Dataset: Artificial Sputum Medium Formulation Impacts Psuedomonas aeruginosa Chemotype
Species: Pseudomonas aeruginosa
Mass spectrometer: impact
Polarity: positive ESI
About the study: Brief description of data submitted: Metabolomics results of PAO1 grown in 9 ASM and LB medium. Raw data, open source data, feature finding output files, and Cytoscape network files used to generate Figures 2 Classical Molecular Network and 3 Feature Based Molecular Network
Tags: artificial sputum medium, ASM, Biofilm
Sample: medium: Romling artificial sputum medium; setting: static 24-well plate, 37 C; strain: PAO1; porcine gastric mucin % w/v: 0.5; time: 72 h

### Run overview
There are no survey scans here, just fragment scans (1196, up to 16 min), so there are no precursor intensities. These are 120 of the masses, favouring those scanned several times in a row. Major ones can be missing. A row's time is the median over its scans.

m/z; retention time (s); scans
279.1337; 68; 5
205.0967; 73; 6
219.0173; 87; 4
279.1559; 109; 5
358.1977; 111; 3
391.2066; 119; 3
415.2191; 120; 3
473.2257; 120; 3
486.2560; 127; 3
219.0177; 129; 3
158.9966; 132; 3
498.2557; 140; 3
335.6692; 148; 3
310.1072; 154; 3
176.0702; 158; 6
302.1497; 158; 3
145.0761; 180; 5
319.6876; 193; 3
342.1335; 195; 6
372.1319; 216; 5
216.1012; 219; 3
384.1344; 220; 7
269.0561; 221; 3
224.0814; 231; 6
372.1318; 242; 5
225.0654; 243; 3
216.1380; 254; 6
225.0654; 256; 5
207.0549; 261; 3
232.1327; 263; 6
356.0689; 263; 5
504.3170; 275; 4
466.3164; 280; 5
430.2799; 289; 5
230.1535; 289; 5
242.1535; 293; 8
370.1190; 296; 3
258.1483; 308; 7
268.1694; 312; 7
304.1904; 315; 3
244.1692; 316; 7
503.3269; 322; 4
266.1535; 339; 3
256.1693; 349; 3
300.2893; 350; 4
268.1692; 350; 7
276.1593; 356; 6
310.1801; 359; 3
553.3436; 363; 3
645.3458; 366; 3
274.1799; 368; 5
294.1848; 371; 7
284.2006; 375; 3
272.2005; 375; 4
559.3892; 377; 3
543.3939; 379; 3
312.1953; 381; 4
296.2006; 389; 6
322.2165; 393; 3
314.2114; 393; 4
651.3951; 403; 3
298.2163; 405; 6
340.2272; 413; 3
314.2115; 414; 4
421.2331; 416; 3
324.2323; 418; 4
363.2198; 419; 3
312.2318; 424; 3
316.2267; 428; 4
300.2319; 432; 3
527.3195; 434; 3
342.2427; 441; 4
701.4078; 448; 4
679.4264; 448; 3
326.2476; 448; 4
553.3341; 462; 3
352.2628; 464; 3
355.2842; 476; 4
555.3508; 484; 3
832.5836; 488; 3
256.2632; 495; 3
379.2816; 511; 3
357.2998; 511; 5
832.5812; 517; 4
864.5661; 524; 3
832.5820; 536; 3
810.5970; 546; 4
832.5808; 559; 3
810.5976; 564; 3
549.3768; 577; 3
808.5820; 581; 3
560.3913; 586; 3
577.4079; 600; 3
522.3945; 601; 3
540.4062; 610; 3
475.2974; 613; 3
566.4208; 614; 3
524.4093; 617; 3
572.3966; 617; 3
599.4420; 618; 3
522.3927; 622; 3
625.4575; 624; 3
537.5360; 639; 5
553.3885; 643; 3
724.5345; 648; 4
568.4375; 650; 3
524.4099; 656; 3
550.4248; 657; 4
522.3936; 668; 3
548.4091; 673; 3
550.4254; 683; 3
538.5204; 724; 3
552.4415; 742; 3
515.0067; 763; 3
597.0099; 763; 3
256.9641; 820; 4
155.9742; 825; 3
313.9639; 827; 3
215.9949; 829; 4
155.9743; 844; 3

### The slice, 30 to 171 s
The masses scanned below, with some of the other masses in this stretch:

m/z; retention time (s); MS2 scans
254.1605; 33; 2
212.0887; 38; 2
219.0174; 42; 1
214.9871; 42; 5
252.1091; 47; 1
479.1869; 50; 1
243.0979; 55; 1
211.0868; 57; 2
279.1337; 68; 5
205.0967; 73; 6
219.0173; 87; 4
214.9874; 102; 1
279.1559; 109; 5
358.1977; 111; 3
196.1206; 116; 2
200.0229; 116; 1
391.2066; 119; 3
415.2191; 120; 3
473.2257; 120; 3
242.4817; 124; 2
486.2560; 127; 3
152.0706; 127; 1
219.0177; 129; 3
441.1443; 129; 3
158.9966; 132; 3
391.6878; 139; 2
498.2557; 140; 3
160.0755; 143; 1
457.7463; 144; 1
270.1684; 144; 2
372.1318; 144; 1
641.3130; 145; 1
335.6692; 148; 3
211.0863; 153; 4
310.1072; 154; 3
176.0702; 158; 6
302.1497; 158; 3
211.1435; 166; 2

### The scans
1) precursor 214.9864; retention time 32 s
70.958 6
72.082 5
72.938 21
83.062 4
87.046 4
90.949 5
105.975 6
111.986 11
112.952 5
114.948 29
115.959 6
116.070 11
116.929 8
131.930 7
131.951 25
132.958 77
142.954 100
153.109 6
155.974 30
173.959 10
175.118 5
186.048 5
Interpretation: Reads as inorganic or metal-containing ion. Confidence 0.80.

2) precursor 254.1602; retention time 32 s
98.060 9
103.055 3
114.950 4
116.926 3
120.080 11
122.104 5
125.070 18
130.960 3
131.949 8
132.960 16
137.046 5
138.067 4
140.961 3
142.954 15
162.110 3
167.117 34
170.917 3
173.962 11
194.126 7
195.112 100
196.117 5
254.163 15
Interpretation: Tentative composition C11H20N5O2+. Confidence 0.51.
Structure candidates for C11H19N5O2 [M+H]+, most likely first:
- Verpacamide A, NC(N)=NCCCC1NC(=O)C2CCCN2C1=O: 0.39
- other: 0.61
Peak formulas, by exact mass:
- 98.060: C5H8NO+
- 120.080: C8H10N+
- 125.070: C6H9N2O+
- 137.046: C5H5N4O+
- 167.117: C9H15N2O+ loss of C2H5N3O
- 195.112: C10H15N2O2+ loss of CH5N3
- 254.163: precursor

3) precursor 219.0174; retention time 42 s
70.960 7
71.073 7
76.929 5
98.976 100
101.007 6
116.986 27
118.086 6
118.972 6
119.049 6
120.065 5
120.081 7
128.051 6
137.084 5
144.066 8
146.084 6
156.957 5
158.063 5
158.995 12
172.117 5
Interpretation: Reads as inorganic or metal-containing ion. Confidence 0.80.

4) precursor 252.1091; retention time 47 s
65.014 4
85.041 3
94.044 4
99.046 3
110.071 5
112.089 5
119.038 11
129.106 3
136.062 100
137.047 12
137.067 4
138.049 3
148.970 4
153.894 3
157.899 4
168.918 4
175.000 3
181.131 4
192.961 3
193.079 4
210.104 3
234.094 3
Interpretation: Tentatively Deoxyadenosine, Nc1ncnc2c1ncn2C1CC(O)C(CO)O1 (C10H13N5O3, [M+H]+). This scan alone may not settle the call. Confidence 0.50.
Structure candidates for C10H13N5O3 [M+H]+, most likely first:
- Deoxyadenosine, Nc1ncnc2c1ncn2C1CC(O)C(CO)O1: 0.50
- cordycepin, Nc1ncnc2c1ncn2C1OC(CO)CC1O: 0.09
- 5'-deoxyadenosine, CC1OC(n2cnc3c(N)ncnc32)C(O)C1O: 0.06
- other: 0.35
Peak formulas, by exact mass:
- 110.071: C5H8N3+
- 136.062: C5H6N5+
- 137.047: C7H7NO2+•

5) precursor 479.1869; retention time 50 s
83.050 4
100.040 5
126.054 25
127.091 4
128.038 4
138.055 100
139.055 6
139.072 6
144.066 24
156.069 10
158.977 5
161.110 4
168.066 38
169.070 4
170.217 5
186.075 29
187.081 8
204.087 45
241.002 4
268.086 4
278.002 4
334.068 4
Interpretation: [M+H-H2O]+ of C19H32N2O13; probably (NAG)(NAM)-None, CC(=O)NC1C(OC2C(CO)OC(O)C(NC(C)=O)C2OC(C)C(=O)O)OC(CO)C(O)C1O or a near isomer. Confidence 0.77. Likely class: Organooxygen compounds.
Structure candidates, most likely first:
- (NAG)(NAM)-None, CC(=O)NC1C(OC2C(CO)OC(O)C(NC(C)=O)C2OC(C)C(=O)O)OC(CO)C(O)C1O as [M+H-H2O]+: 0.46
- (NAG)(anNAM)-None, CC(=O)NC1C(OC2C3COC(O3)C(NC(C)=O)C2OC(C)C(=O)O)OC(CO)C(O)C1O as [M+H]+: 0.07
- beta-MurNAc-(1->4)-GlcpNAc, CC(=O)NC1C(O)OC(CO)C(OC2OC(CO)C(O)C(OC(C)C(=O)O)C2NC(C)=O)C1O as [M+H-H2O]+: 0.07
- CC(=O)NC1C(OC(=O)C(C)OC2C(O)C(CO)OC(O)C2NC(C)=O)OC(CO)C(O)C1O as [M+H-H2O]+: 0.03
- other: 0.37
Peak formulas, by exact mass:
- 83.050: C5H7O+
- 100.040: C4H6NO2+
- 126.054: C6H8NO2+
- 138.055: C7H8NO2+
- 144.066: C6H10NO3+
- 168.066: C8H10NO3+
- 204.087: C8H14NO5+

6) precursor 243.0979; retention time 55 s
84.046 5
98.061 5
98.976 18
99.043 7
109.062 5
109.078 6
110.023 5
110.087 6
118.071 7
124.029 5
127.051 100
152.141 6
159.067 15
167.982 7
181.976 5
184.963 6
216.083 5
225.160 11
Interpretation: Likely formula C10H14N2O5 ([M+H]+, ion C10H15N2O5+). Confidence 0.70.
Peak formulas, by exact mass:
- 99.043: C5H7O2+
- 109.062: C2H9N2O3+
- 110.023: C5H4NO2+
- 127.051: C5H7N2O2+

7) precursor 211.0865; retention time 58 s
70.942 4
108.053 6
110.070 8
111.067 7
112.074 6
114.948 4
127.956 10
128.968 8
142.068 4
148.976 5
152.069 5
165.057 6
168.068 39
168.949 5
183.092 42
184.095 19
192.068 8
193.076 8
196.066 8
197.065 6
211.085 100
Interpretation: Losses from the precursor: H2O to 193.076, CO to 183.092. Formula: undetermined. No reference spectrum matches.

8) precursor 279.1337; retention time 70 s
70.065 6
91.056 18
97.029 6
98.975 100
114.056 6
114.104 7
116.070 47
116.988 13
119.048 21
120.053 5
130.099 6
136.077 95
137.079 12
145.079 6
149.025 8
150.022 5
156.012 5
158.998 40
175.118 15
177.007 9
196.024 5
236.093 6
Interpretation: Tentative composition C14H19N2O4+. This scan alone may not settle the call.

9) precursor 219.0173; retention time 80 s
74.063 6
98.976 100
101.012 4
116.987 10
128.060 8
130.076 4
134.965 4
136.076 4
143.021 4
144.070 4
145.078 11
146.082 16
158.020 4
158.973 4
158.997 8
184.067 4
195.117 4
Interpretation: Reads as inorganic or metal-containing ion. Confidence 0.80.

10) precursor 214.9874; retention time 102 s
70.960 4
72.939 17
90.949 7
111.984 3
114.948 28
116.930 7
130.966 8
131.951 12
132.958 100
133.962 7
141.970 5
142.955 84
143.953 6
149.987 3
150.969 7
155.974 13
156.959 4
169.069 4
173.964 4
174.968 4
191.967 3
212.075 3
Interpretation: Reads as inorganic or metal-containing ion. Confidence 0.80.

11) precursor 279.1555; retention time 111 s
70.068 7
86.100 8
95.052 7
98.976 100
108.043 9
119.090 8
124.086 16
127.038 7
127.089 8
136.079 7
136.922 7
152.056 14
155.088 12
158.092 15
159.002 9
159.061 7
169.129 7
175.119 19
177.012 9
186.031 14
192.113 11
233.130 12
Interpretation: Tentative composition C14H24NaO4+. The call may need more than this one scan. Some main peaks are unassigned, so the spectrum may be mixed.

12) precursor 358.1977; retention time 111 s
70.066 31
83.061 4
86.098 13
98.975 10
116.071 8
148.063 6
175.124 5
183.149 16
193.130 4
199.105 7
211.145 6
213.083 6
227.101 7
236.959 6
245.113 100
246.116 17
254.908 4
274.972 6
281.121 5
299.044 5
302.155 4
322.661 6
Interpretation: Tentative composition C16H28N3O6+. Confidence 0.56.
Structure candidates for C16H27N3O6 [M+H]+, most likely first:
- Ile-Pro-Glu, CCC(C)C(N)C(=O)N1CCCC1C(=O)NC(CCC(=O)O)C(=O)O: 0.09
- Leu-Pro-Glu, CC(C)CC(N)C(=O)N1CCCC1C(=O)NC(CCC(=O)O)C(=O)O: 0.06
- CCC(C)C(N)C(=O)N1CCCC1C(=O)NC(C(=O)O)C(C)C(=O)O (in silico): 0.04
- CCC(C)C(N)C(=O)N1CCCC1C(=O)NC(CC(=O)OC)C(=O)O (in silico): 0.03
- other: 0.78
Peak formulas, by exact mass:
- 83.061: C4H7N2+
- 116.071: C5H10NO2+
- 183.149: C10H19N2O+
- 211.145: C11H19N2O2+
- 245.113: C10H17N2O5+

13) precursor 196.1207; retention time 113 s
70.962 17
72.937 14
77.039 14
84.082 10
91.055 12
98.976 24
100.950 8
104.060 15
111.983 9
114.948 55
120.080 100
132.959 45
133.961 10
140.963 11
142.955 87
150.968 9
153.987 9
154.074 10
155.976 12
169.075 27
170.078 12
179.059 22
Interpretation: Losses from the precursor: C3H6 to 154.074. Low-mass fragments fit 120.080 C8H10N+. Possible markers: 120.080 (phenylalanine immonium). Formula: undetermined. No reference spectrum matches.

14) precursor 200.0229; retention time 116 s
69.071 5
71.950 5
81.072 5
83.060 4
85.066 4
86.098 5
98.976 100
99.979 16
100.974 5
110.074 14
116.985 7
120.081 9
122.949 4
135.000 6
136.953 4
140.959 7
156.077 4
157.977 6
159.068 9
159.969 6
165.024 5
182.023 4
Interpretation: Reads as inorganic or metal-containing ion. This scan alone may not settle the call. Confidence 0.78.

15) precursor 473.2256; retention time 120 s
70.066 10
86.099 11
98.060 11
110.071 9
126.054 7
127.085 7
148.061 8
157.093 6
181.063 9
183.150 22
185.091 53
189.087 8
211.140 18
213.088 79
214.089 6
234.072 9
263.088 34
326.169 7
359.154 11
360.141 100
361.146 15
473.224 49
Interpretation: Likely formula C20H32N4O9 ([M+H]+, ion C20H33N4O9+). Confidence 0.81.
Structure candidates for C20H32N4O9 [M+H]+, most likely first:
- CCC(C)C(N)C(=O)N1CCCC1C(=O)NC(CC(=O)O)C(=O)NC(CCC(=O)O)C(=O)O (in silico): 0.11
- CC(C)CC(N)C(=O)N1CCCC1C(=O)NC(CC(=O)O)C(=O)NC(CCC(=O)O)C(=O)O (in silico): 0.06
- other: 0.83
Peak formulas, by exact mass:
- 98.060: C5H8NO+
- 110.071: C5H8N3+
- 148.061: C5H10NO4+
- 183.150: C10H19N2O+
- 185.091: C8H13N2O3+
- 189.087: C7H13N2O4+
- 211.140: C6H19N4O4+
- 234.072: C7H12N3O6+
- 263.088: C9H15N2O7+
- 359.154: C14H23N4O7+
- 473.224: precursor

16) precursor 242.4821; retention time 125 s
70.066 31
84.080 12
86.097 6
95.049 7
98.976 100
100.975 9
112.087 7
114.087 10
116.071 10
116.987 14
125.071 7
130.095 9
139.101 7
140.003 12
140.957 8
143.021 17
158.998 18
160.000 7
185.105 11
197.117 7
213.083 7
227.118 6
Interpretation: Formula: undetermined. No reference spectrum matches.

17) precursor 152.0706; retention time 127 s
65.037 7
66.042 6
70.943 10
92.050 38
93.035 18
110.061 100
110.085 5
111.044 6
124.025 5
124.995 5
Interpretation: Ion formula C8H10NO2+; adduct and structure open. This scan alone may not settle the call.

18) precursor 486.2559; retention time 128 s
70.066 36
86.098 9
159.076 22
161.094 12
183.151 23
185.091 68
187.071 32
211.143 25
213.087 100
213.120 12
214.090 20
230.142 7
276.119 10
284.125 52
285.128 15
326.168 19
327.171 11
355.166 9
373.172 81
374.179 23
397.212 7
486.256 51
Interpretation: Likely formula C21H35N5O8 ([M+H]+, ion C21H36N5O8+). Confidence 0.87. Likely class: Polypeptides.
Peak formulas, by exact mass:
- 159.076: C6H11N2O3+
- 161.094: C9H11N3+•
- 185.091: C8H13N2O3+
- 187.071: C7H11N2O4+
- 211.143: C9H17N5O+•
- 213.087: C9H13N2O4+
- 213.120: C5H17N4O5+
- 276.119: C10H18N3O6+
- 284.125: C12H18N3O5+
- 327.171: C19H23N2O3+
- 355.166: C20H23N2O4+
- 373.172: C15H25N4O7+
- 486.256: precursor

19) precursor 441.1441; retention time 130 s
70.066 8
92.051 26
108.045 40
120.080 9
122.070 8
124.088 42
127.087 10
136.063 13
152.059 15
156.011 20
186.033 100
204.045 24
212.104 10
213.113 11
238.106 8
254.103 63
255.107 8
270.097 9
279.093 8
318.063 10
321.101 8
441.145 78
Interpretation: [M+H]+ of C18H24N4O7S, probably Cc1cc(C)nc(NS(=O)(=O)c2ccc(NC3OC(CO)C(O)C(O)C3O)cc2)n1. Confidence 0.74. Likely class: Benzene and substituted derivatives.
Structure candidates for C18H24N4O7S [M+H]+, most likely first:
- Cc1cc(C)nc(NS(=O)(=O)c2ccc(NC3OC(CO)C(O)C(O)C3O)cc2)n1: 0.74
- other: 0.26
Peak formulas, by exact mass:
- 70.066: C4H8N+
- 108.045: C6H6NO+
- 120.080: C8H10N+
- 124.088: C6H10N3+ (*Nc1nc(C)cc(C)n1)
- 127.087: C6H11N2O+
- 136.063: C7H8N2O+•
- 152.059: C7H8N2O2+•
- 156.011: C6H6NO2S+
- 186.033: C6H8N3O2S+ (*S(=O)(=O)Nc1nc(C)cc(C)n1)
- 212.104: C9H14N3O3+
- 254.103: C12H16NO5+ (*c1ccc(NC2OC(CO)C(O)C(O)C2O)cc1)
- 270.097: C12H16NO6+
- 279.093: C8H15N4O7+
- 318.063: C12H16NO7S+ (*S(=O)(=O)c1ccc(NC2OC(CO)C(O)C(O)C2O)cc1)
- 441.145: precursor

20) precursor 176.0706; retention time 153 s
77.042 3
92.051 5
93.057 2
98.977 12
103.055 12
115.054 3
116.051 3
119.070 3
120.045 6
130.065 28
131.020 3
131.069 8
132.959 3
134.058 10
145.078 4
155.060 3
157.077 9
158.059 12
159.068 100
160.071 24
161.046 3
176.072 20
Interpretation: Likely formula C10H9NO2 ([M+H]+, ion C10H10NO2+). This scan alone may not settle the call. Confidence 0.92.
Structure candidates for C10H9NO2 [M+H]+, most likely first:
- 6-Methoxyquinoline N-oxide, COc1ccc2c(ccc[n+]2[O-])c1: 0.08
- Cc1cc(O)c2ccccc2[n+]1[O-] (in silico): 0.06
- 2-methoxy-1-oxidoquinolin-1-ium, COc1ccc2ccccc2[n+]1[O-]: 0.03
- other: 0.83
Peak formulas, by exact mass:
- 103.055: C8H7+ loss of C2H3NO2
- 120.045: C7H6NO+ loss of C3H4O
- 130.065: C9H8N+ loss of CH2O2
- 158.059: C10H8NO+ loss of H2O
- 159.068: C10H9NO+•
- 176.072: precursor

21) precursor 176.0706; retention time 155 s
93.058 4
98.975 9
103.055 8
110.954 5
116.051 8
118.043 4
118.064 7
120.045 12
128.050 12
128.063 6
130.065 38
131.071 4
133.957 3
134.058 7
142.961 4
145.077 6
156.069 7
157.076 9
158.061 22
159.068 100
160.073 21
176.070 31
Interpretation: Likely formula C10H9NO2 ([M+H]+, ion C10H10NO2+). This scan alone may not settle the call. Confidence 0.92.
Structure candidates for C10H9NO2 [M+H]+, most likely first:
- 6-Methoxyquinoline N-oxide, COc1ccc2c(ccc[n+]2[O-])c1: 0.08
- Cc1cc(O)c2ccccc2[n+]1[O-] (in silico): 0.06
- 2-methoxy-1-oxidoquinolin-1-ium, COc1ccc2ccccc2[n+]1[O-]: 0.03
- other: 0.83
Peak formulas, by exact mass:
- 103.055: C8H7+ loss of C2H3NO2
- 120.045: C7H6NO+ loss of C3H4O
- 128.050: C9H6N+ loss of CH4O2
- 130.065: C9H8N+ loss of CH2O2
- 158.061: C10H8NO+ loss of H2O
- 159.068: C10H9NO+•
- 176.070: precursor

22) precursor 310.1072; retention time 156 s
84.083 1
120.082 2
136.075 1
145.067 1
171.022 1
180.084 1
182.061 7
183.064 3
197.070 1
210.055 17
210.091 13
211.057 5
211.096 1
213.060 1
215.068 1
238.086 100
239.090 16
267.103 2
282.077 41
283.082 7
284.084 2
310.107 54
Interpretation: Likely formula C18H15NO4 ([M+H]+, ion C18H16NO4+). This scan alone may not settle the call. Confidence 0.75.
Peak formulas, by exact mass:
- 182.061: C12H8NO+
- 210.055: C13H8NO2+
- 210.091: C14H12NO+
- 238.086: C15H12NO2+ loss of C3H4O2
- 310.107: precursor

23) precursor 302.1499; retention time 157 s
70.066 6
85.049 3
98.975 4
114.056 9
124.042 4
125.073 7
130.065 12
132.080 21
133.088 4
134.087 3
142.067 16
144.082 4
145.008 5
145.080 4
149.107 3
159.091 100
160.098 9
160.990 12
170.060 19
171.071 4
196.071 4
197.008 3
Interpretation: [M+H]+ of C16H19N3O3; probably trp-pro, NC(Cc1c[nH]c2ccccc12)C(=O)N1CCCC1C(=O)O or a near isomer. This scan alone may not settle the call. Confidence 0.71.
Structure candidates for C16H19N3O3 [M+H]+, most likely first:
- trp-pro, NC(Cc1c[nH]c2ccccc12)C(=O)N1CCCC1C(=O)O: 0.34
- other: 0.66
Peak formulas, by exact mass:
- 70.066: C4H8N+
- 114.056: C5H8NO2+
- 130.065: C9H8N+
- 132.080: C9H10N+
- 159.091: C10H11N2+
- 170.060: C11H8NO+
- 196.071: C8H10N3O3+

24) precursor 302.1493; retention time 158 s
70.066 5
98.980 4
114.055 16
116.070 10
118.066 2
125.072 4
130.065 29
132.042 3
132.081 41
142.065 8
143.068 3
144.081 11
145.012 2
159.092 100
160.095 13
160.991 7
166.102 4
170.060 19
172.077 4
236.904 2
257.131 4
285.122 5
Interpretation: [M+H]+ of C16H19N3O3; probably trp-pro, NC(Cc1c[nH]c2ccccc12)C(=O)N1CCCC1C(=O)O or a near isomer. Confidence 0.82. Likely class: Carboxylic acids and derivatives.
Peak formulas, by exact mass:
- 114.055: C5H8NO2+
- 116.070: C5H10NO2+
- 130.065: C9H8N+
- 132.081: C9H10N+
- 142.065: C10H8N+
- 144.081: C10H10N+
- 159.092: C10H11N2+
- 170.060: C11H8NO+
- 285.122: C16H17N2O3+ loss of NH3

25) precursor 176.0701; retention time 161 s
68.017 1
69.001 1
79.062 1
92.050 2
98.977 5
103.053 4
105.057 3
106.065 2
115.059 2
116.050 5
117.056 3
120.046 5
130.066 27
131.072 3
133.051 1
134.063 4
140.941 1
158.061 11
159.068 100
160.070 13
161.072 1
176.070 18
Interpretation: Likely formula C10H9NO2 ([M+H]+, ion C10H10NO2+). This scan alone may not settle the call. Confidence 0.92.
Structure candidates for C10H9NO2 [M+H]+, most likely first:
- 6-Methoxyquinoline N-oxide, COc1ccc2c(ccc[n+]2[O-])c1: 0.08
- Cc1cc(O)c2ccccc2[n+]1[O-] (in silico): 0.06
- 2-methoxy-1-oxidoquinolin-1-ium, COc1ccc2ccccc2[n+]1[O-]: 0.03
- other: 0.83
Peak formulas, by exact mass:
- 116.050: C8H6N+ loss of C2H4O2
- 130.066: C9H8N+ loss of CH2O2
- 158.061: C10H8NO+ loss of H2O
- 159.068: C10H9NO+•
- 176.070: precursor

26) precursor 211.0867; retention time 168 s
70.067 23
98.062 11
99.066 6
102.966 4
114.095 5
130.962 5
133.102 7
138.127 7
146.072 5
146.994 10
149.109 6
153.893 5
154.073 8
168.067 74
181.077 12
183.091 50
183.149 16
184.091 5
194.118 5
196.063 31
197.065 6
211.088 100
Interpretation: Likely formula C13H10N2O ([M+H]+, ion C13H11N2O+). Confidence 0.90.
Structure candidates, most likely first:
- Pyocyanin, C[n+]1c2ccccc2nc2c([O-])cccc21 as [M+H]+: 0.33
- C[n+]1c2ccccc2nc2cc(O)ccc21 as [M]+: 0.05
- other: 0.62
Peak formulas, by exact mass:
- 168.067: C11H8N2+•
- 181.077: C12H9N2+ loss of CH2O
- 183.091: C12H11N2+ loss of CO
- 196.063: C12H8N2O+•
- 211.088: precursor

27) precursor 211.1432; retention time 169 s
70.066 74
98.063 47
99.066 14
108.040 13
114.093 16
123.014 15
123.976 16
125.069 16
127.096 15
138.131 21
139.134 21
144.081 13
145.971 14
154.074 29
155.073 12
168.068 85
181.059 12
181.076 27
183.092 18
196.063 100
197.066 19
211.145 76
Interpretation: Ion formula C11H19N2O2+; adduct and structure open.

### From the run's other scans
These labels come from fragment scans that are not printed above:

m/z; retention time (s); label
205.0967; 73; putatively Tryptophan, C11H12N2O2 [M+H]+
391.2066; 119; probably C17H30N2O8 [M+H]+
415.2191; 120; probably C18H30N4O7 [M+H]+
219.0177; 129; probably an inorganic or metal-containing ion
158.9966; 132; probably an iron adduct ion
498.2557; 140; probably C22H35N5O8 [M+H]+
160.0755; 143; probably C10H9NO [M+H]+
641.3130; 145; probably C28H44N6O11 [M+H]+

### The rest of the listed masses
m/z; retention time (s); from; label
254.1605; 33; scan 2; tentatively C11H20N5O2+
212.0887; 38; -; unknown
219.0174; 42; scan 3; probably an inorganic or metal-containing ion
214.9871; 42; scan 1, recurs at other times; probably an inorganic or metal-containing ion (perhaps background, or a peak's tail)
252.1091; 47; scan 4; tentatively Deoxyadenosine, C10H13N5O3 [M+H]+
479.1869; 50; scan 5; likely (NAG)(NAM)-None or an isomer, C19H32N2O13 [M+H-H2O]+
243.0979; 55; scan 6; probably C10H14N2O5 [M+H]+
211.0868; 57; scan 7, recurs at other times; unknown (perhaps background, or a peak's tail)
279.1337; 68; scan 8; tentatively C14H19N2O4+
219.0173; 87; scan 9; probably an inorganic or metal-containing ion
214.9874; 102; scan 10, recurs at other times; probably an inorganic or metal-containing ion (perhaps background, or a peak's tail)
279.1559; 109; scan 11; tentatively C14H24NaO4+ (the spectrum may be mixed)
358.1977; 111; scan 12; tentatively C16H28N3O6+
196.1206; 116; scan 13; unknown
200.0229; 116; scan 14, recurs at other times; probably an inorganic or metal-containing ion (perhaps background, or a peak's tail)
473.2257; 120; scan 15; probably C20H32N4O9 [M+H]+
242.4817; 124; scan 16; unknown
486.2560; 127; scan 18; probably C21H35N5O8 [M+H]+
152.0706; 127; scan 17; probably C8H10NO2+
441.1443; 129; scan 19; likely Cc1cc(C)nc(NS(=O)(=O)c2ccc(NC3OC(CO)C(O)C(O)C3O)cc2)n1, C18H24N4O7S [M+H]+
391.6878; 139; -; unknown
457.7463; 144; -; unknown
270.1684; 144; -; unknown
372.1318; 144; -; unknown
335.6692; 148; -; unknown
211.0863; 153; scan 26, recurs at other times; probably C13H10N2O [M+H]+ (perhaps background, or a peak's tail)
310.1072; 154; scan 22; probably C18H15NO4 [M+H]+
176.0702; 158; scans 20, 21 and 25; probably C10H9NO2 [M+H]+
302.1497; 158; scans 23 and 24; likely trp-pro or an isomer, C16H19N3O3 [M+H]+
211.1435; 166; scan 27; probably C11H19N2O2+